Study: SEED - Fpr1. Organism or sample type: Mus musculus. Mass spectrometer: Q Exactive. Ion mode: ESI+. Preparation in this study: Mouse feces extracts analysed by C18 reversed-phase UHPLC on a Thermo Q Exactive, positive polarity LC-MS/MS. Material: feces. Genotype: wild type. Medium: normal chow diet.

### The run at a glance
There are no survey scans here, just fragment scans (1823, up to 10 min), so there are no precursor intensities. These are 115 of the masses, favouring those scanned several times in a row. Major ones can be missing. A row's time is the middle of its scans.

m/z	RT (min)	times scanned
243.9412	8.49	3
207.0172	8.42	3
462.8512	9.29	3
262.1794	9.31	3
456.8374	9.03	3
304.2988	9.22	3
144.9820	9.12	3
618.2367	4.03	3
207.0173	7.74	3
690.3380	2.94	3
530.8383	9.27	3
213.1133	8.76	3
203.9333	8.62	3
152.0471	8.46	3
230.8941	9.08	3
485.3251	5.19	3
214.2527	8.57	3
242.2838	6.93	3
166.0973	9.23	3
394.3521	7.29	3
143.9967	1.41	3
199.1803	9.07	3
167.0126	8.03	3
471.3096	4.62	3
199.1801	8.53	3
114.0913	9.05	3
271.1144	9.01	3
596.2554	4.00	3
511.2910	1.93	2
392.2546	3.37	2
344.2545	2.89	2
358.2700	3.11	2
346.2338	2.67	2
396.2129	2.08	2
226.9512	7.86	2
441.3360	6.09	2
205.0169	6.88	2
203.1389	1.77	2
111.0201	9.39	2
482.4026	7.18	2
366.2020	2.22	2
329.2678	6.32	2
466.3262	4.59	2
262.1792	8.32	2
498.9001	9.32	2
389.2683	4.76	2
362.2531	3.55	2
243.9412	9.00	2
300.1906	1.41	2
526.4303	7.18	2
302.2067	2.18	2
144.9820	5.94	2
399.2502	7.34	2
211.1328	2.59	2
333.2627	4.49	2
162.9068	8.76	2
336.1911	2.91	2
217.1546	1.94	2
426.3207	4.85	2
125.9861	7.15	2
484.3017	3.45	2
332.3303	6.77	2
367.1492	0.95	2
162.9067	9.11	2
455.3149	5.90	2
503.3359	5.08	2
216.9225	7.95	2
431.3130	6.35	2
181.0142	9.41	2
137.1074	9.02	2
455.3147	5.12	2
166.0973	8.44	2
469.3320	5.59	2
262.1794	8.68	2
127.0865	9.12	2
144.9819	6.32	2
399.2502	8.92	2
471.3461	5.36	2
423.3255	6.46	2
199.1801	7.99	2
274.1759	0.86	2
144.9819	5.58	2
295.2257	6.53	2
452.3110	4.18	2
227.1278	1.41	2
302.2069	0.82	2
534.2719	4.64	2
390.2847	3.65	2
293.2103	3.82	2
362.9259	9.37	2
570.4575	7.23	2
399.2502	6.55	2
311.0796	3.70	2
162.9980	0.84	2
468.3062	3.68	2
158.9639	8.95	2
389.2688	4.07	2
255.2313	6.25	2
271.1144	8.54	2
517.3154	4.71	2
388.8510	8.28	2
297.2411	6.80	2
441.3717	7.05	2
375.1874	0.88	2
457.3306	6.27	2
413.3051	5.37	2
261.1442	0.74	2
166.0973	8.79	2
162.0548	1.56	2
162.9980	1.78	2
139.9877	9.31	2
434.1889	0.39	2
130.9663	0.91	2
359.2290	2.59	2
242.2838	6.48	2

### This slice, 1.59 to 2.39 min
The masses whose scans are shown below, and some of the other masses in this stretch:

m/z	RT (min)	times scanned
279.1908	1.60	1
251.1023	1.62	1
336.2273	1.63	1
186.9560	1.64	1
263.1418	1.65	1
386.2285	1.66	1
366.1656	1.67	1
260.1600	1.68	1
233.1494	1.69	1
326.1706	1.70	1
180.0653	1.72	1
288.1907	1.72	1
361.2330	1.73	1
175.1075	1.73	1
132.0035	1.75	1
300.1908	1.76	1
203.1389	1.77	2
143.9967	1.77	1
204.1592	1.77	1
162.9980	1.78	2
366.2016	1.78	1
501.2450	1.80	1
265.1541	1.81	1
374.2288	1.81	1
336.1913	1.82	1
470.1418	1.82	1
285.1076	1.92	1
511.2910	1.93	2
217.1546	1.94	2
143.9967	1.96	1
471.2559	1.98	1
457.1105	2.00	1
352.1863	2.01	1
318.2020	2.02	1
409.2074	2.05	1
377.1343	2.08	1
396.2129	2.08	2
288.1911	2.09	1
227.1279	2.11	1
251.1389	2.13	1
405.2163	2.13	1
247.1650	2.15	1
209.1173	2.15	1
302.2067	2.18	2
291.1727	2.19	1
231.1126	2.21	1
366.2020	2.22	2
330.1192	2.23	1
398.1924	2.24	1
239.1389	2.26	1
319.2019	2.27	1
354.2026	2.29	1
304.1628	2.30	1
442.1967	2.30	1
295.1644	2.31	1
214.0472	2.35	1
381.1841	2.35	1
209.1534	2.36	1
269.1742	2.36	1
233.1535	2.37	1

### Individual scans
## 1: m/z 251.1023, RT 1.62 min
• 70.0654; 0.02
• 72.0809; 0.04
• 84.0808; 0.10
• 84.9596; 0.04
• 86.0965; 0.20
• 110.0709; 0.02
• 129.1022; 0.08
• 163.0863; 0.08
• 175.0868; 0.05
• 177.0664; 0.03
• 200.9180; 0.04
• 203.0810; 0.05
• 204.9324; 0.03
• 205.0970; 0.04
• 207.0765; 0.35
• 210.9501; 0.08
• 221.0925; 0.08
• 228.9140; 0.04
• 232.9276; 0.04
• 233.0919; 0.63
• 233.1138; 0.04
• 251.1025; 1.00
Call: The ion is C12H15N2O4+. Confidence 0.99.
Fragment ions: m/z 72.0809 C4H10N+ loss of C8H5NO4 | m/z 84.0808 C5H10N+ loss of C7H5NO4 | m/z 163.0863 C9H11N2O+ loss of C3H4O3 | m/z 175.0868 C10H11N2O+ loss of C2H4O3 | m/z 177.0664 C9H9N2O2+ loss of C3H6O2 | m/z 203.0810 C11H11N2O2+ loss of CH4O2 | m/z 205.0970 C11H13N2O2+ loss of CH2O2 | m/z 207.0765 C10H11N2O3+ loss of C2H4O | m/z 221.0925 C11H13N2O3+ loss of CH2O | m/z 233.0919 C12H13N2O3+ loss of H2O | m/z 251.1025 C12H15N2O4+ precursor

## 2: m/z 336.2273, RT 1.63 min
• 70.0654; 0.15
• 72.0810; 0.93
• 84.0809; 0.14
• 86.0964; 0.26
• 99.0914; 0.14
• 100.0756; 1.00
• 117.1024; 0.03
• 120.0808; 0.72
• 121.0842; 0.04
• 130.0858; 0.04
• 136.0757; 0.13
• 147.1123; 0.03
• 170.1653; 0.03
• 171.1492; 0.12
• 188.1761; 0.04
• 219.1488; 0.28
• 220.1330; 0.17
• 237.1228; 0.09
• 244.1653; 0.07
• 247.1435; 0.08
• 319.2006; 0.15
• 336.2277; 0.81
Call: C18H30N3O3+; most likely C18H29N3O3 as [M+H]+. No structure assigned. Confidence 0.72.
Fragment ions: m/z 70.0654 C4H8N+ | m/z 72.0810 C4H10N+ | m/z 84.0809 C5H10N+ | m/z 86.0964 C5H12N+ | m/z 99.0914 C5H11N2+ | m/z 100.0756 C5H10NO+ | m/z 120.0808 C8H10N+ | m/z 130.0858 C6H12NO2+ | m/z 136.0757 C8H10NO+ | m/z 171.1492 C9H19N2O+ loss of C9H11NO2 | m/z 188.1761 C9H22N3O+ loss of C9H8O2 | m/z 219.1488 C13H19N2O+ loss of C5H11NO2 | m/z 220.1330 C13H18NO2+ loss of C5H12N2O | m/z 237.1228 C12H17N2O3+ loss of C6H13N | m/z 244.1653 C11H22N3O3+ loss of C7H8 | m/z 247.1435 C14H19N2O2+ loss of C4H11NO | m/z 319.2006 C18H27N2O3+ loss of NH3 | m/z 336.2277 C18H30N3O3+ precursor

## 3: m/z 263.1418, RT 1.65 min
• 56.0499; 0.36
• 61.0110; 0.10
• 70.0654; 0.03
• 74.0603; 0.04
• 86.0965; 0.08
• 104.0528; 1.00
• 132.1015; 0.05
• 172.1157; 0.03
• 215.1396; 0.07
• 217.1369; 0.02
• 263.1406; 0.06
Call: C11H23N2O3S+; most likely C11H22N2O3S as [M+H]+. No structure assigned. Confidence 1.00. Class: Carboxylic acids and derivatives.
Fragment ions: m/z 56.0499 C3H6N+ | m/z 61.0110 C2H5S+ | m/z 74.0603 C3H8NO+ loss of C8H15NO2S | m/z 86.0965 C5H12N+ loss of C6H11NO3S | m/z 104.0528 C4H10NS+ loss of C7H13NO3 | m/z 132.1015 C6H14NO2+ loss of C5H9NOS | m/z 215.1396 C10H19N2O3+ loss of CH4S | m/z 263.1406 C11H23N2O3S+ precursor
Structure candidates for C11H22N2O3S [M+H]+, most likely first: methionylisoleucine, CCC(C)C(NC(=O)C(N)CCSC)C(=O)O (0.42) | Met-Leu, CSCCC(N)C(=O)NC(CC(C)C)C(=O)O (0.17) | something else (0.41)

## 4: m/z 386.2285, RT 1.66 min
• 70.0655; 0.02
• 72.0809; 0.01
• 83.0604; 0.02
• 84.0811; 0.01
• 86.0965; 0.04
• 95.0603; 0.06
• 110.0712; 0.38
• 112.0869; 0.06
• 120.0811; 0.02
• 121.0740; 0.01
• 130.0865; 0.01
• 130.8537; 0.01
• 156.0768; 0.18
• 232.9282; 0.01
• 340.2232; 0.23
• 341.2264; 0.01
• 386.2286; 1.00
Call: Ion formula probably C18H32N3O6+. Confidence 0.89. Class: Carboxylic acids and derivatives.
Fragment ions: m/z 70.0655 C4H8N+ | m/z 83.0604 C4H7N2+ | m/z 86.0965 C5H12N+ | m/z 95.0603 C5H7N2+ | m/z 110.0712 C5H8N3+ | m/z 112.0869 C5H10N3+ | m/z 120.0811 C8H10N+ | m/z 156.0768 C6H10N3O2+ | m/z 340.2232 C17H30N3O4+ loss of CH2O2 | m/z 386.2286 C18H32N3O6+ precursor

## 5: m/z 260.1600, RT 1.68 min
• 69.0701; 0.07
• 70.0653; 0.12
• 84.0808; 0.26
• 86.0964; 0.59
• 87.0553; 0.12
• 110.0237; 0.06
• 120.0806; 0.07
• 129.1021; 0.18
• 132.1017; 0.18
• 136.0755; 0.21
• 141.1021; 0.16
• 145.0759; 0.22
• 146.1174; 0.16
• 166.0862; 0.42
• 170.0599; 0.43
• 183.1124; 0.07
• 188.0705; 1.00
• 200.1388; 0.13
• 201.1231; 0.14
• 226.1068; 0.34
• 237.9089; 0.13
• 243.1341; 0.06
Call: Ion formula probably C11H22N3O4+. Confidence 0.50.
Fragment ions: m/z 69.0701 C5H9+ loss of C6H13N3O4 | m/z 70.0653 C4H8N+ loss of C7H14N2O4 | m/z 84.0808 C5H10N+ loss of C6H12N2O4 | m/z 86.0964 C5H12N+ loss of C6H10N2O4 | m/z 87.0553 C3H7N2O+ loss of C8H15NO3 | m/z 110.0237 C5H4NO2+ | m/z 120.0806 C8H10N+ | m/z 129.1021 C6H13N2O+ loss of C5H9NO3 | m/z 132.1017 C6H14NO2+ loss of C5H8N2O2 | m/z 136.0755 C8H10NO+ | m/z 141.1021 C7H13N2O+ loss of C4H9NO3 | m/z 145.0759 C9H9N2+ | m/z 146.1174 C7H16NO2+ loss of C4H6N2O2 | m/z 166.0862 C9H12NO2+ | m/z 183.1124 C9H15N2O2+ loss of C2H7NO2 | m/z 200.1388 C9H18N3O2+ loss of C2H4O2 | m/z 201.1231 C9H17N2O3+ loss of C2H5NO | m/z 243.1341 C11H19N2O4+ loss of NH3

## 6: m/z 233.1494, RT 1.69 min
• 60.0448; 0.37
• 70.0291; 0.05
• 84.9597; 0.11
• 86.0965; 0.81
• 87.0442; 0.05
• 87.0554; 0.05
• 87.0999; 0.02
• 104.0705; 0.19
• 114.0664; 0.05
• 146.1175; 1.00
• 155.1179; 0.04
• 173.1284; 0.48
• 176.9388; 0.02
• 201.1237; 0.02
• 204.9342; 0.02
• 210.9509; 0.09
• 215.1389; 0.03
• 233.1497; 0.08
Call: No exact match. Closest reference: Serylleucine, CC(C)CC(NC(=O)C(N)CO)C(=O)O ([M+H]+ 219.1339), shifted by +14.0157 (+CH2). (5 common, 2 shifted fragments) So [M+H]+ of C10H20N2O4. The formula is firmer than the structure.
Fragment ions: m/z 60.0448 C2H6NO+ loss of C8H15NO3 | m/z 86.0965 C5H12N+ loss of C5H9NO4 | m/z 87.0554 C3H7N2O+ loss of C7H14O3 | m/z 146.1175 C7H16NO2+ loss of C3H5NO2 | m/z 155.1179 C8H15N2O+ loss of C2H6O3 | m/z 173.1284 C8H17N2O2+ loss of C2H4O2 | m/z 201.1237 C9H17N2O3+ loss of CH4O | m/z 215.1389 C10H19N2O3+ loss of H2O | m/z 233.1497 C10H21N2O4+ precursor

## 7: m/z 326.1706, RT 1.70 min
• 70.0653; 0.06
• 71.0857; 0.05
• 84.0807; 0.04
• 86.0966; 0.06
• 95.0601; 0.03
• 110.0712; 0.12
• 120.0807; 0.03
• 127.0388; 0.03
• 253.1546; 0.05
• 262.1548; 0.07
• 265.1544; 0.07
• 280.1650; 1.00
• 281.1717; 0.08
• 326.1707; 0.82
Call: C15H24N3O5+; most likely C15H23N3O5 as [M+H]+. No structure assigned. Confidence 0.80. Class: Carboxylic acids and derivatives.
Fragment ions: m/z 70.0653 C4H8N+ | m/z 71.0857 C5H11+ | m/z 84.0807 C5H10N+ | m/z 86.0966 C5H12N+ | m/z 110.0712 C5H8N3+ | m/z 253.1546 C13H21N2O3+ loss of C2H3NO2 | m/z 262.1548 C14H20N3O2+ loss of CH2O2 + H2O | m/z 265.1544 C14H21N2O3+ loss of CH3NO2 | m/z 280.1650 C14H22N3O3+ loss of CH2O2 | m/z 326.1707 C15H24N3O5+ precursor
Structure candidates for C15H23N3O5 [M+H]+, most likely first: O=C(O)CCCCCCCC(=O)NC(Cc1cnc[nH]1)C(=O)O (in silico) (0.20) | something else (0.80)

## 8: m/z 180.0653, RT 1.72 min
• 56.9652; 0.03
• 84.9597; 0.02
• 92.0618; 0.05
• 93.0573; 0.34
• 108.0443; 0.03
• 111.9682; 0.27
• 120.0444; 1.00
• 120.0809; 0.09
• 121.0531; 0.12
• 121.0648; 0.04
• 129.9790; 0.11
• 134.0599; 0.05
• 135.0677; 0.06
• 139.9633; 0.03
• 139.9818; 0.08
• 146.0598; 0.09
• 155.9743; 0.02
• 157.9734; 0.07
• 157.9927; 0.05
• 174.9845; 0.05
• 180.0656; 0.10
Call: C9H10NO3+; most likely C9H9NO3 as [M+H]+. No structure assigned. Confidence 0.83.
Fragment ions: m/z 93.0573 C6H7N+• | m/z 120.0444 C7H6NO+ loss of C2H4O2 | m/z 121.0531 C7H7NO+• | m/z 134.0599 C8H8NO+ loss of CH2O2 | m/z 180.0656 C9H10NO3+ precursor

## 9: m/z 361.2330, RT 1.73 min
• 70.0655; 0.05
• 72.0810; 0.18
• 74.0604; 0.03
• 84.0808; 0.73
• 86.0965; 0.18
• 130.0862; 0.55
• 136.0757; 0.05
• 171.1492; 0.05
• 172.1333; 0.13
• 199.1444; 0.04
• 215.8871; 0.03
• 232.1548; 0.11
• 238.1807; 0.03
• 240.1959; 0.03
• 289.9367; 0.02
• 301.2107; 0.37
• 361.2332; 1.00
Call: C17H33N2O6+; most likely C17H32N2O6 as [M+H]+. No structure assigned. Confidence 0.93. Class: Carboxylic acids and derivatives.
Fragment ions: m/z 70.0655 C4H8N+ | m/z 72.0810 C4H10N+ | m/z 84.0808 C5H10N+ | m/z 86.0965 C5H12N+ | m/z 130.0862 C6H12NO2+ | m/z 136.0757 C8H10NO+ | m/z 171.1492 C9H19N2O+ loss of C8H14O5 | m/z 172.1333 C9H18NO2+ loss of C8H15NO4 | m/z 199.1444 C10H19N2O2+ loss of C7H14O4 | m/z 232.1548 C11H22NO4+ loss of C6H11NO2 | m/z 238.1807 C14H24NO2+ loss of C3H9NO4 | m/z 240.1959 C14H26NO2+ loss of C3H7NO4 | m/z 301.2107 C15H29N2O4+ loss of C2H4O2 | m/z 361.2332 C17H33N2O6+ precursor

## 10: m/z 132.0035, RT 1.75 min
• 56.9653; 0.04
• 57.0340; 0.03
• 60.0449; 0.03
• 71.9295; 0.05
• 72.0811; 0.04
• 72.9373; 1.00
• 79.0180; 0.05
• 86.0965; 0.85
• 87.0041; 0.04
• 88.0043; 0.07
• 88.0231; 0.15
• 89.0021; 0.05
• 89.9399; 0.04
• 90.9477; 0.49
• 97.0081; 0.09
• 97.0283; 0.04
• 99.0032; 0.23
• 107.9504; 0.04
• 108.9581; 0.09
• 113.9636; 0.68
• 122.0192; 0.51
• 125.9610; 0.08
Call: No confident formula. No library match.

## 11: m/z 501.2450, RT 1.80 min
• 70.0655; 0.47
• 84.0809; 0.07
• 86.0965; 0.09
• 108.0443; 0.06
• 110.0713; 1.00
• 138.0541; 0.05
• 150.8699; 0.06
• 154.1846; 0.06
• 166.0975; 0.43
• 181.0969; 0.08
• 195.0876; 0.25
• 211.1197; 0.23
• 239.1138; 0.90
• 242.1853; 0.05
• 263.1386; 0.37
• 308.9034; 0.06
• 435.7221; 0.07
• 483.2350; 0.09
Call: C24H33N6O6+; most likely C24H32N6O6 as [M+H]+. No structure assigned. Confidence 0.98. Class: Polypeptides.
Fragment ions: m/z 70.0655 C4H8N+ | m/z 84.0809 C5H10N+ | m/z 86.0965 C5H12N+ | m/z 108.0443 C6H6NO+ | m/z 110.0713 C5H8N3+ | m/z 138.0541 C7H8NO2+ | m/z 166.0975 C8H12N3O+ | m/z 181.0969 C9H13N2O2+ | m/z 195.0876 C8H11N4O2+ | m/z 211.1197 C9H15N4O2+ | m/z 239.1138 C10H15N4O3+ | m/z 242.1853 C12H24N3O2+ | m/z 263.1386 C14H19N2O3+ | m/z 483.2350 C24H31N6O5+ loss of H2O
Structure candidates for C24H32N6O6 [M+H]+, most likely first: CC(O)C(N)C(=O)NC(Cc1cnc[nH]1)C(=O)N1CCCC1C(=O)NC(Cc1ccccc1)C(=O)O (in silico) (0.11) | CC(O)C(NC(=O)C(N)Cc1cnc[nH]1)C(=O)N1CCCC1C(=O)NC(Cc1ccccc1)C(=O)O (in silico) (0.08) | something else (0.81)

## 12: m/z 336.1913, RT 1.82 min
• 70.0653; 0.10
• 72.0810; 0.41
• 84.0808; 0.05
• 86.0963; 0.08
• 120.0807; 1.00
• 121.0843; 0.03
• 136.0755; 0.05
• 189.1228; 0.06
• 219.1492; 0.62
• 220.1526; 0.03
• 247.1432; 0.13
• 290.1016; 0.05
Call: C17H26N3O4+; most likely C17H25N3O4 as [M+H]+. No structure assigned. Confidence 1.00.
Fragment ions: m/z 70.0653 C4H8N+ | m/z 72.0810 C4H10N+ | m/z 84.0808 C5H10N+ | m/z 86.0963 C5H12N+ | m/z 120.0807 C8H10N+ | m/z 136.0755 C8H10NO+ | m/z 189.1228 C8H17N2O3+ loss of C9H9NO | m/z 219.1492 C13H19N2O+ loss of C4H7NO3 | m/z 247.1432 C14H19N2O2+ loss of C3H7NO2
Structure candidates for C17H25N3O4 [M+H]+, most likely first: Phe-Val-Ala, CC(NC(=O)C(NC(=O)C(N)Cc1ccccc1)C(C)C)C(=O)O (0.45) | Phe-Ala-Val, CC(NC(=O)C(N)Cc1ccccc1)C(=O)NC(C(=O)O)C(C)C (0.08) | something else (0.47)

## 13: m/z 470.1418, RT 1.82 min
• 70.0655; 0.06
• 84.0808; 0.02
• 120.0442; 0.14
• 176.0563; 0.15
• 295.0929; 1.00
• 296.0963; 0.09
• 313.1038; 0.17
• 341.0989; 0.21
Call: C20H20N7O7+; most likely C20H19N7O7 as [M+H]+. No structure assigned. Confidence 0.98. Class: Carboxylic acids and derivatives.
Fragment ions: m/z 70.0655 C4H8N+ | m/z 120.0442 C7H6NO+ | m/z 341.0989 C15H13N6O4+ loss of C5H7NO3
Structure candidates for C20H19N7O7 [M+H]+, most likely first: N=c1nc(O)c2nc(CN(C=O)c3ccc(C(=O)NC(CCC(=O)O)C(=O)O)cc3)cnc2[nH]1 (0.45) | something else (0.55)

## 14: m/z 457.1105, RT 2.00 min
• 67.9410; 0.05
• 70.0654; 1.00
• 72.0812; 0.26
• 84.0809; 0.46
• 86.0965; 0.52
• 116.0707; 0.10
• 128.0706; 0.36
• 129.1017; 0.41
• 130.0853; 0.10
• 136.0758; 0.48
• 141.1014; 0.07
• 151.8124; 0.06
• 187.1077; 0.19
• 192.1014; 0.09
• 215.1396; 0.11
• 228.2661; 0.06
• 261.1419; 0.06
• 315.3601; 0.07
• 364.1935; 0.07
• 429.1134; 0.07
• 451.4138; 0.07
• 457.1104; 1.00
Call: Fragments with one fitting formula: 136.0758 C8H10NO+, 128.0706 C6H10NO2+, 116.0707 C5H10NO2+, 86.0965 C5H12N+, 84.0809 C5H10N+, 72.0812 C4H10N+, 70.0654 C4H8N+. Formula candidates: C17H22N4O9P+ 0.24. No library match.

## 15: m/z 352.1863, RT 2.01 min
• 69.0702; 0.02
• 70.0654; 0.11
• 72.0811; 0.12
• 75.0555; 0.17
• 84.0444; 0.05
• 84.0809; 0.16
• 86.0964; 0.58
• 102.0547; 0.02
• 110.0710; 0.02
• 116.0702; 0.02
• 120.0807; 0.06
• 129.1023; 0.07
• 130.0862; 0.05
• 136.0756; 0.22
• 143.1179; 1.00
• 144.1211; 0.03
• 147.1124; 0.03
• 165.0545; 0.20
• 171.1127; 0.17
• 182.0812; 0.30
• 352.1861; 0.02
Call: C17H26N3O5+; most likely C17H25N3O5 as [M+H]+. No structure assigned. Confidence 0.99.
Fragment ions: m/z 70.0654 C4H8N+ | m/z 72.0811 C4H10N+ | m/z 75.0555 C2H7N2O+ | m/z 84.0444 C4H6NO+ | m/z 84.0809 C5H10N+ | m/z 86.0964 C5H12N+ | m/z 120.0807 C8H10N+ | m/z 129.1023 C6H13N2O+ | m/z 130.0862 C6H12NO2+ | m/z 136.0756 C8H10NO+ | m/z 143.1179 C7H15N2O+ | m/z 165.0545 C9H9O3+ loss of C8H17N3O2 | m/z 171.1127 C8H15N2O2+ loss of C9H11NO3 | m/z 182.0812 C9H12NO3+ loss of C8H14N2O2 | m/z 352.1861 C17H26N3O5+ precursor
Structure candidates for C17H25N3O5 [M+H]+, most likely first: Gly-Leu-Tyr, CC(C)CC(NC(=O)CN)C(=O)NC(Cc1ccc(O)cc1)C(=O)O (0.07) | Gly-Ile-Tyr, CCC(C)C(NC(=O)CN)C(=O)NC(Cc1ccc(O)cc1)C(=O)O (0.06) | Ile-Gly-Tyr, CCC(C)C(N)C(=O)NCC(=O)NC(Cc1ccc(O)cc1)C(=O)O (0.06) | Leu-Gly-Tyr, CC(C)CC(N)C(=O)NCC(=O)NC(Cc1ccc(O)cc1)C(=O)O (0.05) | something else (0.76)

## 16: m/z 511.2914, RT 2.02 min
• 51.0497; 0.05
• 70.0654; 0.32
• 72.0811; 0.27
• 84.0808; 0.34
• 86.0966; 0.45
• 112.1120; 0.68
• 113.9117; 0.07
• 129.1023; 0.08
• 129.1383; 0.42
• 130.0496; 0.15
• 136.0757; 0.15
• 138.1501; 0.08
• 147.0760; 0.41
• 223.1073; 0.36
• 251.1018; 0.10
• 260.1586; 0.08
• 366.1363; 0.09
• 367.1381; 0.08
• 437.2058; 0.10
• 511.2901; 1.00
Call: Fragments with one fitting formula: 147.0760 C5H11N2O3+, 136.0757 C8H10NO+, 130.0496 C5H8NO3+, 129.1383 C7H17N2+, 129.1023 C6H13N2O+, 112.1120 C7H14N+, 86.0966 C5H12N+, 84.0808 C5H10N+, 72.0811 C4H10N+, 70.0654 C4H8N+. Formula candidates: C28H39N4O5+ 0.13. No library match.

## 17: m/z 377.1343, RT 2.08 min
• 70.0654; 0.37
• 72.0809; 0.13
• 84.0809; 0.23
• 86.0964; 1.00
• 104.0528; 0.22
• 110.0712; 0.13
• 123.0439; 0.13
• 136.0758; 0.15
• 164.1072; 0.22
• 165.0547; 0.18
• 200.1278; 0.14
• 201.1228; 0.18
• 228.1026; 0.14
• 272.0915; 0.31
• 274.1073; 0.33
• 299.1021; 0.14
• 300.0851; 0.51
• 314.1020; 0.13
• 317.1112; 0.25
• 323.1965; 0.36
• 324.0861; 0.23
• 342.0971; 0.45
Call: Mass differences fit H2O + NH3 to 342.0971. Fragments with one fitting formula: 164.1072 C10H14NO+, 136.0758 C8H10NO+, 110.0712 C5H8N3+, 86.0964 C5H12N+, 84.0809 C5H10N+, 72.0809 C4H10N+, 70.0654 C4H8N+. Formula candidates: C18H21N2O7+ 0.38. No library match.

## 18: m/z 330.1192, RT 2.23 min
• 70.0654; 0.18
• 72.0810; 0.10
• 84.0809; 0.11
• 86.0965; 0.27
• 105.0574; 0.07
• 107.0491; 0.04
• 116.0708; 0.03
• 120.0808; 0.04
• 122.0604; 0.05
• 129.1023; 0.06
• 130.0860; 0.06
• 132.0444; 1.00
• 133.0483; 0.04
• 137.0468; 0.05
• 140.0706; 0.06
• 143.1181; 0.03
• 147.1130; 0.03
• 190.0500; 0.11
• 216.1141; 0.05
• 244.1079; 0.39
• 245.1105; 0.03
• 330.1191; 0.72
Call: Formula candidates: C15H16N5O4+ 0.60. Top candidate: [M+H]+ of C15H15N5O4. Assuming C15H16N5O4+: fragment formulas: 244.1079 C13H14N3O2+, 190.0500 C10H8NO3+, 140.0706 C7H10NO2+, 132.0444 C8H6NO+, 122.0604 C7H8NO+, 120.0808 C8H10N+, 84.0809 C5H10N+, 72.0810 C4H10N+, 70.0654 C4H8N+. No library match.

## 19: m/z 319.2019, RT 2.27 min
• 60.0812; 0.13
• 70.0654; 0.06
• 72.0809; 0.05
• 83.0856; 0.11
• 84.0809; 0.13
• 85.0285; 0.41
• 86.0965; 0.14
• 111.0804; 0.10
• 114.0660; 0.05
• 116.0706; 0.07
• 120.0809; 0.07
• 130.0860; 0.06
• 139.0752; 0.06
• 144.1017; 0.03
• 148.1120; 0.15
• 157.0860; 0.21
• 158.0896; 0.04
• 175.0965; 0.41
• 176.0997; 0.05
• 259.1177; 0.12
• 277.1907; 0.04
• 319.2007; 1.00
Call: Mass differences fit C2H2O to 277.1907. Fragments with one fitting formula: 157.0860 C8H13O3+, 148.1120 C10H14N+, 120.0809 C8H10N+, 116.0706 C5H10NO2+, 114.0660 C4H8N3O+, 86.0965 C5H12N+, 85.0285 C4H5O2+, 84.0809 C5H10N+, 83.0856 C6H11+, 72.0809 C4H10N+, 70.0654 C4H8N+, 60.0812 C3H10N+. No confident formula. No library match.

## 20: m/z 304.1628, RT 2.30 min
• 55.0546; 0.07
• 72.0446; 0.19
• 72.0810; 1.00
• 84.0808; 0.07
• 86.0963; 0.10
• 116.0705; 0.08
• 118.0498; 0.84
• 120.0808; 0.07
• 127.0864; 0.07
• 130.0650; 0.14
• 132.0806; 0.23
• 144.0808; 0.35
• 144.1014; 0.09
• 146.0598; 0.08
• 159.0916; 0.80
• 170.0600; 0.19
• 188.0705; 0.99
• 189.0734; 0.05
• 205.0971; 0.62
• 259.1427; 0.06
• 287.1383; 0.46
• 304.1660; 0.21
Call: [M+H]+ of C16H21N3O3; probably Val-trp, CC(C)C(N)C(=O)NC(Cc1c[nH]c2ccccc12)C(=O)O or a near isomer. Confidence 0.73. Class: Carboxylic acids and derivatives.
Fragment ions: m/z 55.0546 C4H7+ | m/z 72.0446 C3H6NO+ | m/z 72.0810 C4H10N+ | m/z 84.0808 C5H10N+ | m/z 86.0963 C5H12N+ | m/z 116.0705 C5H10NO2+ loss of C11H12N2O | m/z 118.0498 C4H8NO3+ loss of C12H14N2 | m/z 120.0808 C8H10N+ loss of C8H12N2O3 | m/z 127.0864 C6H11N2O+ loss of C10H11NO2 | m/z 130.0650 C9H8N+ loss of C7H14N2O3 | m/z 132.0806 C9H10N+ loss of C7H12N2O3 | m/z 144.0808 C10H10N+ loss of C6H12N2O3 | m/z 144.1014 C7H14NO2+ loss of C9H8N2O | m/z 146.0598 C9H8NO+ loss of C7H14N2O2 | m/z 159.0916 C10H11N2+ loss of C6H11NO3 | m/z 170.0600 C11H8NO+ loss of C5H14N2O2 | m/z 188.0705 C11H10NO2+ loss of C5H12N2O | m/z 205.0971 C11H13N2O2+ loss of C5H9NO | m/z 259.1427 C15H19N2O2+ loss of CH3NO | m/z 287.1383 C16H19N2O3+ loss of NH3 | m/z 304.1660 C16H22N3O3+ precursor

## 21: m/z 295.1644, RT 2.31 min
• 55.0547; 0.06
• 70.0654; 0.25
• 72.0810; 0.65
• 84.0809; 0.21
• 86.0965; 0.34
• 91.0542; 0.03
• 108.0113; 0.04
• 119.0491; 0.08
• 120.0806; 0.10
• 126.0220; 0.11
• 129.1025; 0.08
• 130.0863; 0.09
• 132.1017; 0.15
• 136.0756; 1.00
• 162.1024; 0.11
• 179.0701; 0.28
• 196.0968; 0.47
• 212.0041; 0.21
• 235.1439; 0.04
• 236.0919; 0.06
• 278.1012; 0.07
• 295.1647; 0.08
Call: [M+H]+ of C15H22N2O4; a weak lead is COC(=O)C(Cc1ccc(O)cc1)NC(=O)C(N)C(C)C or something close to it. Confidence 0.51. Class: Carboxylic acids and derivatives.
Fragment ions: m/z 55.0547 C4H7+ | m/z 70.0654 C4H8N+ | m/z 72.0810 C4H10N+ | m/z 84.0809 C5H10N+ | m/z 86.0965 C5H12N+ | m/z 119.0491 C8H7O+ loss of C7H16N2O3 | m/z 120.0806 C8H10N+ loss of C7H13NO4 | m/z 129.1025 C6H13N2O+ loss of C9H10O3 | m/z 130.0863 C6H12NO2+ loss of C9H11NO2 | m/z 132.1017 C6H14NO2+ loss of C9H9NO2 | m/z 136.0756 C8H10NO+ loss of C7H13NO3 | m/z 179.0701 C10H11O3+ loss of C5H12N2O | m/z 196.0968 C10H14NO3+ loss of C5H9NO | m/z 236.0919 C12H14NO4+ loss of C3H9N | m/z 295.1647 C15H23N2O4+ precursor

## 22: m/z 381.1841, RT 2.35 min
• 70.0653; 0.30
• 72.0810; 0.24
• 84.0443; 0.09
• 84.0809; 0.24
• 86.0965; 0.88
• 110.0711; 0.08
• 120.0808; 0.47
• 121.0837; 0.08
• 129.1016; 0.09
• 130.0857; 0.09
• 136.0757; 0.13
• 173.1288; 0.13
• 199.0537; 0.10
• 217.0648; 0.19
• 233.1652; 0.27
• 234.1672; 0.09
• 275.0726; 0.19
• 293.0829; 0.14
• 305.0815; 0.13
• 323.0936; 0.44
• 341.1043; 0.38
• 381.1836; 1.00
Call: Fragments with one fitting formula: 136.0757 C8H10NO+, 120.0808 C8H10N+, 110.0711 C5H8N3+, 86.0965 C5H12N+, 84.0809 C5H10N+, 84.0443 C4H6NO+, 72.0810 C4H10N+, 70.0653 C4H8N+. No confident formula. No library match.

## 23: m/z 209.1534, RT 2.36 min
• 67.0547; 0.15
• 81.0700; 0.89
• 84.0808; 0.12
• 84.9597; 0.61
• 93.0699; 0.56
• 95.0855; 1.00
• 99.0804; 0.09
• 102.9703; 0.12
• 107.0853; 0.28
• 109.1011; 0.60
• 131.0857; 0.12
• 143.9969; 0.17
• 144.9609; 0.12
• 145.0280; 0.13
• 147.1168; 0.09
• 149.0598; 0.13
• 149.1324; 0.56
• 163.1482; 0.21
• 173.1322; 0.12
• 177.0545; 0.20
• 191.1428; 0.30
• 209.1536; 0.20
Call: Mass differences fit H2O to 191.1428, 2 H2O to 173.1322, CH2O2 to 163.1482, C2H4O2 to 149.1324. Fragments with one fitting formula: 163.1482 C12H19+, 149.1324 C11H17+, 147.1168 C11H15+, 109.1011 C8H13+, 107.0853 C8H11+, 99.0804 C6H11O+, 95.0855 C7H11+, 93.0699 C7H9+, 81.0700 C6H9+, 67.0547 C5H7+. No confident formula. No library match.

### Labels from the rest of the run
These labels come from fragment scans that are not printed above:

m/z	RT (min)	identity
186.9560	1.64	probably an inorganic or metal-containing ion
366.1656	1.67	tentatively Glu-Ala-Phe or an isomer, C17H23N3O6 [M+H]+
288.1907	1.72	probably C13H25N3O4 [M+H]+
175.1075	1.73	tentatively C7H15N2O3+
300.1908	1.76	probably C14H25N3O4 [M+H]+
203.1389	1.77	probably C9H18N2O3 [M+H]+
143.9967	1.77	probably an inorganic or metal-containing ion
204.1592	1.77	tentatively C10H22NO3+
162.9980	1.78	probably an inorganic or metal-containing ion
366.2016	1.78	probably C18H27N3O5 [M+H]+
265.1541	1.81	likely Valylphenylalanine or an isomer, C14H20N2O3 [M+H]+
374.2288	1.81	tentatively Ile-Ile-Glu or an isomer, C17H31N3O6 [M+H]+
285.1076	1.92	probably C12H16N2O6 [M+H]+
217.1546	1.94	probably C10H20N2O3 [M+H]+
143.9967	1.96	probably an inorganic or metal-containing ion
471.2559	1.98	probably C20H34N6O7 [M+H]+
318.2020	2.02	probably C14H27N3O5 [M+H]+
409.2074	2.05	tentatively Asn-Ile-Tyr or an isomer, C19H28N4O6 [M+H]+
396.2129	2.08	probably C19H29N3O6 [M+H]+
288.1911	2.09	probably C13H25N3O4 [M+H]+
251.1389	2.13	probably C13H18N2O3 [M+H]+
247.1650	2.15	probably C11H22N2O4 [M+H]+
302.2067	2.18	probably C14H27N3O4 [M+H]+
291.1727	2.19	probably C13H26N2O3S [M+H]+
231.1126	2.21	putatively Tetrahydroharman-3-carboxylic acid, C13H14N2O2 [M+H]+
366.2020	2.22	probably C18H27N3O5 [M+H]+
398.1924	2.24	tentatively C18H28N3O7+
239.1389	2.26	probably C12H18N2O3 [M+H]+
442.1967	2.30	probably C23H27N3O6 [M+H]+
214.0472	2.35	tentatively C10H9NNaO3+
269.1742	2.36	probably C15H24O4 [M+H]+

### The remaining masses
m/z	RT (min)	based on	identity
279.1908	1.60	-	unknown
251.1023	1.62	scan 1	C12H15N2O4+
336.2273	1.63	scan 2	probably C18H29N3O3 [M+H]+
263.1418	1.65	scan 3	probably C11H22N2O3S [M+H]+
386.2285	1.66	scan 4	tentatively C18H32N3O6+
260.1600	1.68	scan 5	tentatively C11H22N3O4+
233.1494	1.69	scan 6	probably C10H20N2O4 [M+H]+
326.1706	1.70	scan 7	probably C15H23N3O5 [M+H]+
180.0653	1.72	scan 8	probably C9H9NO3 [M+H]+
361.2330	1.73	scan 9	probably C17H32N2O6 [M+H]+
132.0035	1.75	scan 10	unknown
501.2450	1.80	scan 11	probably C24H32N6O6 [M+H]+
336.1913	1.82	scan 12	probably C17H25N3O4 [M+H]+
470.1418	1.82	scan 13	probably C20H19N7O7 [M+H]+
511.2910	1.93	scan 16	unknown
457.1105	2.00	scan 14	unknown
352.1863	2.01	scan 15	probably C17H25N3O5 [M+H]+
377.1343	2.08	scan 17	unknown
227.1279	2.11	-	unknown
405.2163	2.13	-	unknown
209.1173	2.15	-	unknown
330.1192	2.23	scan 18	unknown
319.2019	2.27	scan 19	unknown
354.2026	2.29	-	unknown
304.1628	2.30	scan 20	likely Val-trp or an isomer, C16H21N3O3 [M+H]+
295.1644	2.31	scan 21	tentatively COC(=O)C(Cc1ccc(O)cc1)NC(=O)C(N)C(C)C or an isomer, C15H22N2O4 [M+H]+
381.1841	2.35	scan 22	unknown
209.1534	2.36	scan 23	unknown
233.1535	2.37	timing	probably [M+H-2H2O]+ of the molecule that gives 269.1742 (C15H24O4)

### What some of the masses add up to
- At 2.36 min, 2 masses probably come from one molecule, C15H24O4: 269.1742 [M+H]+ and 233.1535 [M+H-2H2O]+.